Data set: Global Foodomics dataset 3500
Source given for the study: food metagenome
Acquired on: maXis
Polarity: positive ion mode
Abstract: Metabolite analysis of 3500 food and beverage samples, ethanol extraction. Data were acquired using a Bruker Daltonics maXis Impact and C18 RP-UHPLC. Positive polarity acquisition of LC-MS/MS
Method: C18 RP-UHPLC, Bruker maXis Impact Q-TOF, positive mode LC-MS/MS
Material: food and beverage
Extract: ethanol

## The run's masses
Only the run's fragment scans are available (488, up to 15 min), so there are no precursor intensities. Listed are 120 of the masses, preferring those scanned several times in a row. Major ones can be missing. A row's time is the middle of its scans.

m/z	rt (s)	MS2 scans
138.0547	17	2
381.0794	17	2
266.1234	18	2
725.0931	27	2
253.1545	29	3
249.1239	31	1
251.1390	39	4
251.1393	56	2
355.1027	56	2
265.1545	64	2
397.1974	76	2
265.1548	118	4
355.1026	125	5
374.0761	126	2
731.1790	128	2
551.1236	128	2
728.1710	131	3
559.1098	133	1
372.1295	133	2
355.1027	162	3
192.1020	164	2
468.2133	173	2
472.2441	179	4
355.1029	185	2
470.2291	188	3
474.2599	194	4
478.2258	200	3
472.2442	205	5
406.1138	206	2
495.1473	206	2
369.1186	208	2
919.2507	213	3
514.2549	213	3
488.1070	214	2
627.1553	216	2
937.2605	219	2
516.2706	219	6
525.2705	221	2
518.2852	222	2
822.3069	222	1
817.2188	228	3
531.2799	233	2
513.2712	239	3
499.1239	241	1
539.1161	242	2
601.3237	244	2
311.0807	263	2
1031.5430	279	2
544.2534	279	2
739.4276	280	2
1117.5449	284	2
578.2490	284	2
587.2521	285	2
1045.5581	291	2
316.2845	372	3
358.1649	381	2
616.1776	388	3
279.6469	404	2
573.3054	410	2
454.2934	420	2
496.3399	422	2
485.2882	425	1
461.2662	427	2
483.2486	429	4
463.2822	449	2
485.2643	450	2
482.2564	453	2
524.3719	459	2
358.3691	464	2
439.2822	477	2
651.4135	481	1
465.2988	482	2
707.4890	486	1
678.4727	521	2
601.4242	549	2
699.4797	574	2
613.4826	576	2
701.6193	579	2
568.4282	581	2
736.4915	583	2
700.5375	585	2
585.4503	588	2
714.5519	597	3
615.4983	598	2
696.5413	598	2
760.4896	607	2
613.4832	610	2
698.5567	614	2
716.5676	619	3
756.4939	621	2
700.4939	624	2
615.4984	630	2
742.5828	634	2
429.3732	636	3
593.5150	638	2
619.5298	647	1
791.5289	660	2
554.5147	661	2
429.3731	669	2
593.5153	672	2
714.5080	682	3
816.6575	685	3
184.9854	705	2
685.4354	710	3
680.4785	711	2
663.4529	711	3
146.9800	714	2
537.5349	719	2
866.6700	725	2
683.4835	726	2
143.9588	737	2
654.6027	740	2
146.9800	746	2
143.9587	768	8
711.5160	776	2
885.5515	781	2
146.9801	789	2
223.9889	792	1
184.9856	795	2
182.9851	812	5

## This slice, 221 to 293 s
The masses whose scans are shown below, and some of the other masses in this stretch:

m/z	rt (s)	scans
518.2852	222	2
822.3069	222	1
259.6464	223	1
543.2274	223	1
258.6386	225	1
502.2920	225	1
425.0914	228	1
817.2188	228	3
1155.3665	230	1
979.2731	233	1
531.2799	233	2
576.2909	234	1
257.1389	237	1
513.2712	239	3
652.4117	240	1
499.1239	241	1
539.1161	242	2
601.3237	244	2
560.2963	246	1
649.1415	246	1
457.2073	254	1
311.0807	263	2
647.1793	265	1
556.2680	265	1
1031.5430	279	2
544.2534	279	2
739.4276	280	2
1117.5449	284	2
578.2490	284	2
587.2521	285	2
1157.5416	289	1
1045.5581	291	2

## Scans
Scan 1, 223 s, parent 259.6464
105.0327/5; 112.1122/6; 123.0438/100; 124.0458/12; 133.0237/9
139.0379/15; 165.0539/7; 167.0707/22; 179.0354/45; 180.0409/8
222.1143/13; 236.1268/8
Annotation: No confident match or formula.

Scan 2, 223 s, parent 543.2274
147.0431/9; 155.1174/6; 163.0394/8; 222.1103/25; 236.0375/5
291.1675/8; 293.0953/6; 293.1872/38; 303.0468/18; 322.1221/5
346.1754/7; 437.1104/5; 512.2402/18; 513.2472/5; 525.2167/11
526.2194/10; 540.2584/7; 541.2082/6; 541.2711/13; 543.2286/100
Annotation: Mass differences fit H2O to 525.2167.

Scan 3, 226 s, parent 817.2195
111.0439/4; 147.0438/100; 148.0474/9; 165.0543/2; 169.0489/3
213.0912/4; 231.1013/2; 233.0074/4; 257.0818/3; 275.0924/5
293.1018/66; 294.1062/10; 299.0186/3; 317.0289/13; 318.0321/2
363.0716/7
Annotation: Tentative composition C38H41O20+. (p = 0.84).
Assigned peaks:
  363.0716 C17H15O9+
  317.0289 C15H9O8+
  293.1018 C15H17O6+
  275.0924 C15H15O5+
  213.0912 C14H13O2+
  147.0438 C9H7O2+

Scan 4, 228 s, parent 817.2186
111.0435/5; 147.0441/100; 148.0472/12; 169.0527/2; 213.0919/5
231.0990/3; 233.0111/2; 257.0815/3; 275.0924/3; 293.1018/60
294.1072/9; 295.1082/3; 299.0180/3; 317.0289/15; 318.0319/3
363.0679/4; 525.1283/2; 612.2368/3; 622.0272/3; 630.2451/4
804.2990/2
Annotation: Tentative composition C38H41O20+. (p = 0.84).
Assigned peaks:
  317.0289 C15H9O8+
  293.1018 C15H17O6+
  147.0441 C9H7O2+
  111.0435 C6H7O2+

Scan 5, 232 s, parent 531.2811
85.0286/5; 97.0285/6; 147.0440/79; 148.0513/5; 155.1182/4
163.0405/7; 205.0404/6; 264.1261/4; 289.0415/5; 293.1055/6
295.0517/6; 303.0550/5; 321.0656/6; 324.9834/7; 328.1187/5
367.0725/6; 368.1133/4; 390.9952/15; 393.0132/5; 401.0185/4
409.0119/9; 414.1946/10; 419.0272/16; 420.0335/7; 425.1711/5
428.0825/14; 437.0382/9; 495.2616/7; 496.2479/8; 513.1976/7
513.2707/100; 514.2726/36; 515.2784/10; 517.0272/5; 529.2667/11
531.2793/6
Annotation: Tentative composition C26H43O11+. Another ion of the same compound would help confirm this. (p = 0.70).
Assigned peaks:
  531.2793 precursor
  513.2707 C26H41O10+ loss of H2O
  147.0440 C9H7O2+
  97.0285 C5H5O2+
  85.0286 C4H5O2+

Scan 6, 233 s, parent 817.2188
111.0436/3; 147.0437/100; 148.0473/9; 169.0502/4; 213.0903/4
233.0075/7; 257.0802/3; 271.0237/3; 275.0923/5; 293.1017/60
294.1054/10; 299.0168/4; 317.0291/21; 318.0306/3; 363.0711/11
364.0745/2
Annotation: Tentative composition C38H41O20+. (p = 0.84).
Assigned peaks:
  363.0711 C17H15O9+
  317.0291 C15H9O8+
  293.1017 C15H17O6+
  275.0923 C15H15O5+
  147.0437 C9H7O2+

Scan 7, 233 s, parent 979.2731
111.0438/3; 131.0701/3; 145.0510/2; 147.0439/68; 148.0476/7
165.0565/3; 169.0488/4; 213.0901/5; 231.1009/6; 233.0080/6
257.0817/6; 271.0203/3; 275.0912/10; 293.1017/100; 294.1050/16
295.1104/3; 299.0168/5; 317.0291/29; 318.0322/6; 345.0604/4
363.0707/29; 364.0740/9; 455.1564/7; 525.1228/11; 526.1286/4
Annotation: Tentative composition C44H51O25+. (p = 0.64). Likely class: Flavonoids.
Assigned peaks:
  455.1564 C21H27O11+
  363.0707 C17H15O9+
  345.0604 C17H13O8+
  317.0291 C15H9O8+
  293.1017 C15H17O6+
  275.0912 C15H15O5+
  257.0817 C15H13O4+
  231.1009 C14H15O3+
  213.0901 C14H13O2+
  169.0488 C8H9O4+
  147.0439 C9H7O2+

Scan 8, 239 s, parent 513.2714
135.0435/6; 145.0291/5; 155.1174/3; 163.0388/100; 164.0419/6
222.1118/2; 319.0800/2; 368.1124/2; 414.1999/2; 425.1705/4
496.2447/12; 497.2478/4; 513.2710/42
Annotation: Tentative composition C27H37N4O6+. (p = 0.70).
Assigned peaks:
  513.2710 precursor
  496.2447 C27H34N3O6+ loss of NH3
  425.1705 C23H25N2O6+ loss of C4H12N2
  163.0388 C9H7O3+
  145.0291 C9H5O2+
  135.0435 C8H7O2+
Structure candidates for C27H36N4O6 [M+H]+, most likely first:
  NCCCNCCCCN(CCNC(=O)C=Cc1ccc(O)c(O)c1)C(=O)C=Cc1ccc(O)c(O)c1 (in silico) (0.09)
  NCCCNCCCNCCCN(C(=O)C=Cc1ccc(O)c(O)c1)C(=O)C=Cc1ccc(O)c(O)c1 (in silico) (0.03)
  other (0.88)

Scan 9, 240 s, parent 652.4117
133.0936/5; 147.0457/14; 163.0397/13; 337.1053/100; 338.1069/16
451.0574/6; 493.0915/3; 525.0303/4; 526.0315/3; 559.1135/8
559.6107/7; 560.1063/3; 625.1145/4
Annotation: Composition C28H62NO15+; not identified further. This scan alone may not settle the call.

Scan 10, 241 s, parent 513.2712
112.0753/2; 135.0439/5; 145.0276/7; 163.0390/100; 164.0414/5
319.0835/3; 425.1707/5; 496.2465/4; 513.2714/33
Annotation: Tentative composition C27H37N4O6+. (p = 0.70).
Assigned peaks:
  513.2714 precursor
  425.1707 C23H25N2O6+ loss of C4H12N2
  163.0390 C9H7O3+
  145.0276 C9H5O2+
  135.0439 C8H7O2+
Structure candidates for C27H36N4O6 [M+H]+, most likely first:
  NCCCNCCCCN(CCNC(=O)C=Cc1ccc(O)c(O)c1)C(=O)C=Cc1ccc(O)c(O)c1 (in silico) (0.09)
  NCCCNCCCNCCCN(C(=O)C=Cc1ccc(O)c(O)c1)C(=O)C=Cc1ccc(O)c(O)c1 (in silico) (0.03)
  other (0.88)

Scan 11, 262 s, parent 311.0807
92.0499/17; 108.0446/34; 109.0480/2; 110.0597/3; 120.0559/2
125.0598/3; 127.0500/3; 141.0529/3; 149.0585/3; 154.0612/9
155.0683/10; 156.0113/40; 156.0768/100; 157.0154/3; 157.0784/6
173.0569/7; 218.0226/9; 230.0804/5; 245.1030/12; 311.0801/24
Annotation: [M+H]+ of C12H14N4O4S, probably Sulfadimethoxine, COc1cc(NS(=O)(=O)c2ccc(N)cc2)nc(OC)n1. (p = 0.79). Likely class: Benzene and substituted derivatives.
Assigned peaks:
  311.0801 precursor
  245.1030 C12H13N4O2+ loss of H2O2S
  218.0226 C6H8N3O4S+ (piece *S(=O)(=O)Nc1cc(OC)nc(OC)n1)
  156.0768 C6H10N3O2+ (piece *Nc1cc(OC)nc(OC)n1)
  156.0113 C6H6NO2S+ (piece *S(=O)(=O)c1ccc(N)cc1)
  154.0612 C6H8N3O2+ (piece *Nc1cc(OC)nc(OC)n1)
  108.0446 C6H6NO+
  92.0499 C6H6N+ (piece *c1ccc(N)cc1)
Structure candidates for C12H14N4O4S [M+H]+, most likely first:
  Sulfadimethoxine, COc1cc(NS(=O)(=O)c2ccc(N)cc2)nc(OC)n1 (0.79)
  sulphamoprine, COc1cc(OC)nc(NS(=O)(=O)c2ccc(N)cc2)n1 (0.09)
  Sulfadoxine, COc1ncnc(NS(=O)(=O)c2ccc(N)cc2)c1OC (0.05)
  other (0.07)

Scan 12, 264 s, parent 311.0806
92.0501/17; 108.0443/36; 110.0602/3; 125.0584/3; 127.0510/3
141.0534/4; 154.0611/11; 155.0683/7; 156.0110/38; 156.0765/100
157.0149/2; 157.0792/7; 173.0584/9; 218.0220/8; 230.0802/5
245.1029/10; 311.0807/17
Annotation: [M+H]+ of C12H14N4O4S, probably Sulfadimethoxine, COc1cc(NS(=O)(=O)c2ccc(N)cc2)nc(OC)n1. (p = 0.79). Likely class: Benzene and substituted derivatives.
Assigned peaks:
  311.0807 precursor
  245.1029 C12H13N4O2+ loss of H2O2S
  218.0220 C6H8N3O4S+ (piece *S(=O)(=O)Nc1cc(OC)nc(OC)n1)
  156.0765 C6H10N3O2+ (piece *Nc1cc(OC)nc(OC)n1)
  156.0110 C6H6NO2S+ (piece *S(=O)(=O)c1ccc(N)cc1)
  154.0611 C6H8N3O2+ (piece *Nc1cc(OC)nc(OC)n1)
  108.0443 C6H6NO+
  92.0501 C6H6N+ (piece *c1ccc(N)cc1)
Structure candidates for C12H14N4O4S [M+H]+, most likely first:
  Sulfadimethoxine, COc1cc(NS(=O)(=O)c2ccc(N)cc2)nc(OC)n1 (0.79)
  sulphamoprine, COc1cc(OC)nc(NS(=O)(=O)c2ccc(N)cc2)n1 (0.09)
  Sulfadoxine, COc1ncnc(NS(=O)(=O)c2ccc(N)cc2)c1OC (0.05)
  other (0.07)

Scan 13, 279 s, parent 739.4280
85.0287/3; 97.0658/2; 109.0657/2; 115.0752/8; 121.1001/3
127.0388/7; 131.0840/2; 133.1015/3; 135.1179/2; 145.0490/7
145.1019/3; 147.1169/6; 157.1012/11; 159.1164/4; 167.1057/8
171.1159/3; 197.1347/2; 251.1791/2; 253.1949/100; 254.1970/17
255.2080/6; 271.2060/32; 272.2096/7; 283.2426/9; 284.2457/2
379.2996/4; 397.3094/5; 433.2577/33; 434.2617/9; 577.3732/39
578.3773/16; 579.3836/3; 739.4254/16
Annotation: Tentatively CC(CCC1(O)OC2CC3C4CC=C5CC(OC6OC(CO)C(O)C(O)C6O)CCC5(C)C4CCC3(C)C2C1C)COC1OC(CO)C(O)C(O)C1O or a related isomer (C39H64O14, [M+H-H2O]+). (p = 0.51). Likely class: Steroids and steroid derivatives.
Assigned peaks:
  739.4254 precursor
  577.3732 C33H53O8+
  433.2577 C25H37O6+
  397.3094 C27H41O2+
  379.2996 C27H39O+
  283.2426 C21H31+
  271.2060 C19H27O+
  253.1949 C19H25+
  167.1057 C10H15O2+
  157.1012 C12H13+
  147.1169 C11H15+
  145.0490 C6H9O4+
  127.0388 C6H7O3+
  115.0752 C6H11O2+
Structure candidates, most likely first:
  CC(CCC1(O)OC2CC3C4CC=C5CC(OC6OC(CO)C(O)C(O)C6O)CCC5(C)C4CCC3(C)C2C1C)COC1OC(CO)C(O)C(O)C1O as [M+H-H2O]+ (0.13)
  Funkioside C, CC1CCC2(OC1)OC1CC3C4CC=C5CC(OC6OC(CO)C(OC7OC(CO)C(O)C(O)C7O)C(O)C6O)CCC5(C)C4CCC3(C)C1C2C as [M+H]+ (0.13)
  Melongoside F, CC1CCC2(OC1)OC1CC3C4CC=C5CC(OC6OC(CO)C(O)C(O)C6OC6OC(CO)C(O)C(O)C6O)CCC5(C)C4CCC3(C)C1C2C as [M+H]+ (0.07)
  CC1CCC2(OC1)OC1CC3C4CC=C5CC(OC6OC(CO)C(O)C(OC7OC(CO)C(O)C(O)C7O)C6O)CCC5(C)C4CCC3(C)C1C2C as [M+H]+ (0.04)
  other (0.63)

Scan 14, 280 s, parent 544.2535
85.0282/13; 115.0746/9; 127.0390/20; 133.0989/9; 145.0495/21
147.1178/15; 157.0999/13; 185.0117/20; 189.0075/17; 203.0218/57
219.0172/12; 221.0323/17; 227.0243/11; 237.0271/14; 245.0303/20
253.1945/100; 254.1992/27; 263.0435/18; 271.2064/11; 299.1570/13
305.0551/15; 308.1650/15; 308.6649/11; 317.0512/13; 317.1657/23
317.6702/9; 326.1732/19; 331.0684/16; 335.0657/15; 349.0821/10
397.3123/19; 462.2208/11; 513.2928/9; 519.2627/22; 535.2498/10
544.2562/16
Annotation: Fragments with one fitting formula: 145.0495 C6H9O4+, 127.0390 C6H7O3+, 85.0282 C4H5O2+.

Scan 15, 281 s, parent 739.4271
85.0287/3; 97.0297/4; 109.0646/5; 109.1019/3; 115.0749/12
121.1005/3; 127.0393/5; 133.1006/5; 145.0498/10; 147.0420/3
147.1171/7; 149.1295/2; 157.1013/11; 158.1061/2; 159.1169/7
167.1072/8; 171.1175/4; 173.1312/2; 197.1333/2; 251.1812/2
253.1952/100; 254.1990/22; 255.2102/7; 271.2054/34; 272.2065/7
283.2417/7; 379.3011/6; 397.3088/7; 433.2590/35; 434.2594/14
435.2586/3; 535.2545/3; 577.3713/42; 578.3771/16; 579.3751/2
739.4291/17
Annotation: Tentatively CC(CCC1(O)OC2CC3C4CC=C5CC(OC6OC(CO)C(O)C(O)C6O)CCC5(C)C4CCC3(C)C2C1C)COC1OC(CO)C(O)C(O)C1O or a related isomer (C39H64O14, [M+H-H2O]+). (p = 0.51).
Assigned peaks:
  739.4291 precursor
  577.3713 C33H53O8+
  433.2590 C25H37O6+
  397.3088 C27H41O2+
  379.3011 C27H39O+
  283.2417 C21H31+
  271.2054 C19H27O+
  255.2102 C19H27+
  253.1952 C19H25+
  167.1072 C10H15O2+
  159.1169 C12H15+
  157.1013 C12H13+
  147.1171 C11H15+
  145.0498 C6H9O4+
  133.1006 C10H13+
  127.0393 C6H7O3+
  115.0749 C6H11O2+
  109.0646 C7H9O+
Structure candidates, most likely first:
  CC(CCC1(O)OC2CC3C4CC=C5CC(OC6OC(CO)C(O)C(O)C6O)CCC5(C)C4CCC3(C)C2C1C)COC1OC(CO)C(O)C(O)C1O as [M+H-H2O]+ (0.13)
  Funkioside C, CC1CCC2(OC1)OC1CC3C4CC=C5CC(OC6OC(CO)C(OC7OC(CO)C(O)C(O)C7O)C(O)C6O)CCC5(C)C4CCC3(C)C1C2C as [M+H]+ (0.13)
  Melongoside F, CC1CCC2(OC1)OC1CC3C4CC=C5CC(OC6OC(CO)C(O)C(O)C6OC6OC(CO)C(O)C(O)C6O)CCC5(C)C4CCC3(C)C1C2C as [M+H]+ (0.07)
  CC1CCC2(OC1)OC1CC3C4CC=C5CC(OC6OC(CO)C(O)C(OC7OC(CO)C(O)C(O)C7O)C6O)CCC5(C)C4CCC3(C)C1C2C as [M+H]+ (0.04)
  other (0.63)

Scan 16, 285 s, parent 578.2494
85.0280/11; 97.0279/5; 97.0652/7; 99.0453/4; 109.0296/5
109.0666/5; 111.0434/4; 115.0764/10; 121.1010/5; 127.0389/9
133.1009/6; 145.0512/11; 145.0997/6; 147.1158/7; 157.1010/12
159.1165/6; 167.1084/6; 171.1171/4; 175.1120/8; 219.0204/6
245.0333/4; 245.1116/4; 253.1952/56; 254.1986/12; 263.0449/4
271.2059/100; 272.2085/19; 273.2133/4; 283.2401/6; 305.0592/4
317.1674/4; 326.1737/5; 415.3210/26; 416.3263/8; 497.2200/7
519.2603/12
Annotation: Fragments with one fitting formula: 159.1165 C12H15+, 157.1010 C12H13+, 133.1009 C10H13+, 127.0389 C6H7O3+, 121.1010 C9H13+, 97.0652 C6H9O+, 85.0280 C4H5O2+.

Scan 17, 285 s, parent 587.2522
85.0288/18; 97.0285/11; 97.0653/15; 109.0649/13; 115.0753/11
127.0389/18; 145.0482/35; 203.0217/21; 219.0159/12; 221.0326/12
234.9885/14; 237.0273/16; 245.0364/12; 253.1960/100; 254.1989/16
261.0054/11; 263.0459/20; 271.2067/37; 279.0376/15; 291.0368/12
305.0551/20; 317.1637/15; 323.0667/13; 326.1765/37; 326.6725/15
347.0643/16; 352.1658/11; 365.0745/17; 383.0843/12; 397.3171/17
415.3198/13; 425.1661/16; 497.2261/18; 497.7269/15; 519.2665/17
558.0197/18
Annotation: Fragments with one fitting formula: 127.0389 C6H7O3+, 115.0753 C6H11O2+, 109.0649 C7H9O+, 97.0653 C6H9O+, 97.0285 C5H5O2+, 85.0288 C4H5O2+.

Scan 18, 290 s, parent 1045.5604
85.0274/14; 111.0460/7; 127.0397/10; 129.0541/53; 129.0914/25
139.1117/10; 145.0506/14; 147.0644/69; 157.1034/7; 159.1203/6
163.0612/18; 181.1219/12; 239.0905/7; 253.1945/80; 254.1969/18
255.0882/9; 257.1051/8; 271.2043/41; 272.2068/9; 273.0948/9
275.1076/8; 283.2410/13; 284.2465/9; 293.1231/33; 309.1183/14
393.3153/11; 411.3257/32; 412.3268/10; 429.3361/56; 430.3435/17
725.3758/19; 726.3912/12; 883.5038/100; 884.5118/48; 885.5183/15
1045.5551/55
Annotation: C52H85O21+; most likely C52H86O22 as [M+H-H2O]+. No structure assigned. (p = 0.86). Likely class: Steroids and steroid derivatives.
Assigned peaks:
  1045.5551 precursor
  885.5183 C46H77O16+
  884.5118 C46H76O16+•
  883.5038 C46H75O16+
  725.3758 C37H57O14+
  430.3435 C28H46O3+•
  429.3361 C28H45O3+
  411.3257 C28H43O2+
  393.3153 C28H41O+
  309.1183 C12H21O9+
  293.1231 C12H21O8+
  283.2410 C21H31+
  275.1076 C19H15O2+
  271.2043 C19H27O+
  253.1945 C19H25+
  239.0905 C12H15O5+
  181.1219 C11H17O2+
  147.0644 C6H11O4+
  139.1117 C9H15O+
  129.0914 C7H13O2+
  129.0541 C6H9O3+
  127.0397 C6H7O3+
  85.0274 C4H5O2+
Structure candidates for C52H86O22 [M+H-H2O]+, most likely first:
  CC(CCCC1(O)OC2CC3C4CC=C5CC(OC6OC(CO)C(OC7OC(C)C(O)C(O)C7O)C(O)C6OC6OC(C)C(O)C(O)C6O)CCC5(C)C4CCC3(C)C2C1C)COC1OC(CO)C(O)C(O)C1O (0.07)
  Methylprotodioscin, COC1(CCC(C)COC2OC(CO)C(O)C(O)C2O)OC2CC3C4CC=C5CC(OC6OC(CO)C(OC7OC(C)C(O)C(O)C7O)C(O)C6OC6OC(C)C(O)C(O)C6O)CCC5(C)C4CCC3(C)C2C1C (0.06)
  other (0.87)

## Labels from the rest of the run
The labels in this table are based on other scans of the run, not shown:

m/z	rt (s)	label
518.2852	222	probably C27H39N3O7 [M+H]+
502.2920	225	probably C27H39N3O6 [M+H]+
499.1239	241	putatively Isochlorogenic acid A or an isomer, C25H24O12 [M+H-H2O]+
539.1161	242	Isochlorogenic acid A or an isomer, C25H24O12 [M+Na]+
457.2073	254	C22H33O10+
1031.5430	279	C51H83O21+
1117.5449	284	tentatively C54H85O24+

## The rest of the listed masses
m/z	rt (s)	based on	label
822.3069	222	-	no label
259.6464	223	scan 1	no label
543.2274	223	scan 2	no label
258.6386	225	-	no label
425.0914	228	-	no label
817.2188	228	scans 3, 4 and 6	tentatively C38H41O20+
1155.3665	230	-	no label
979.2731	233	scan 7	tentatively C44H51O25+
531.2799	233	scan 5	tentatively C26H43O11+
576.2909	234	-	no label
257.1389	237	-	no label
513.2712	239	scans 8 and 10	tentatively C27H37N4O6+
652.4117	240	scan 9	probably C28H62NO15+
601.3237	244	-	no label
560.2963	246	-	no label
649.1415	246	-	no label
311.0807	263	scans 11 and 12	likely Sulfadimethoxine, C12H14N4O4S [M+H]+, often an added standard
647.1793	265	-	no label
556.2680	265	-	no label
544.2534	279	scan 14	no label
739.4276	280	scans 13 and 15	tentatively CC(CCC1(O)OC2CC3C4CC=C5CC(OC6OC(CO)C(O)C(O)C6O)CCC5(C)C4CCC3(C)C2C1C)COC1OC(CO)C(O)C(O)C1O or an isomer, C39H64O14 [M+H-H2O]+
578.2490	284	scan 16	no label
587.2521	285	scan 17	no label
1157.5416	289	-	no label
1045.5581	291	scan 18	probably C52H86O22 [M+H-H2O]+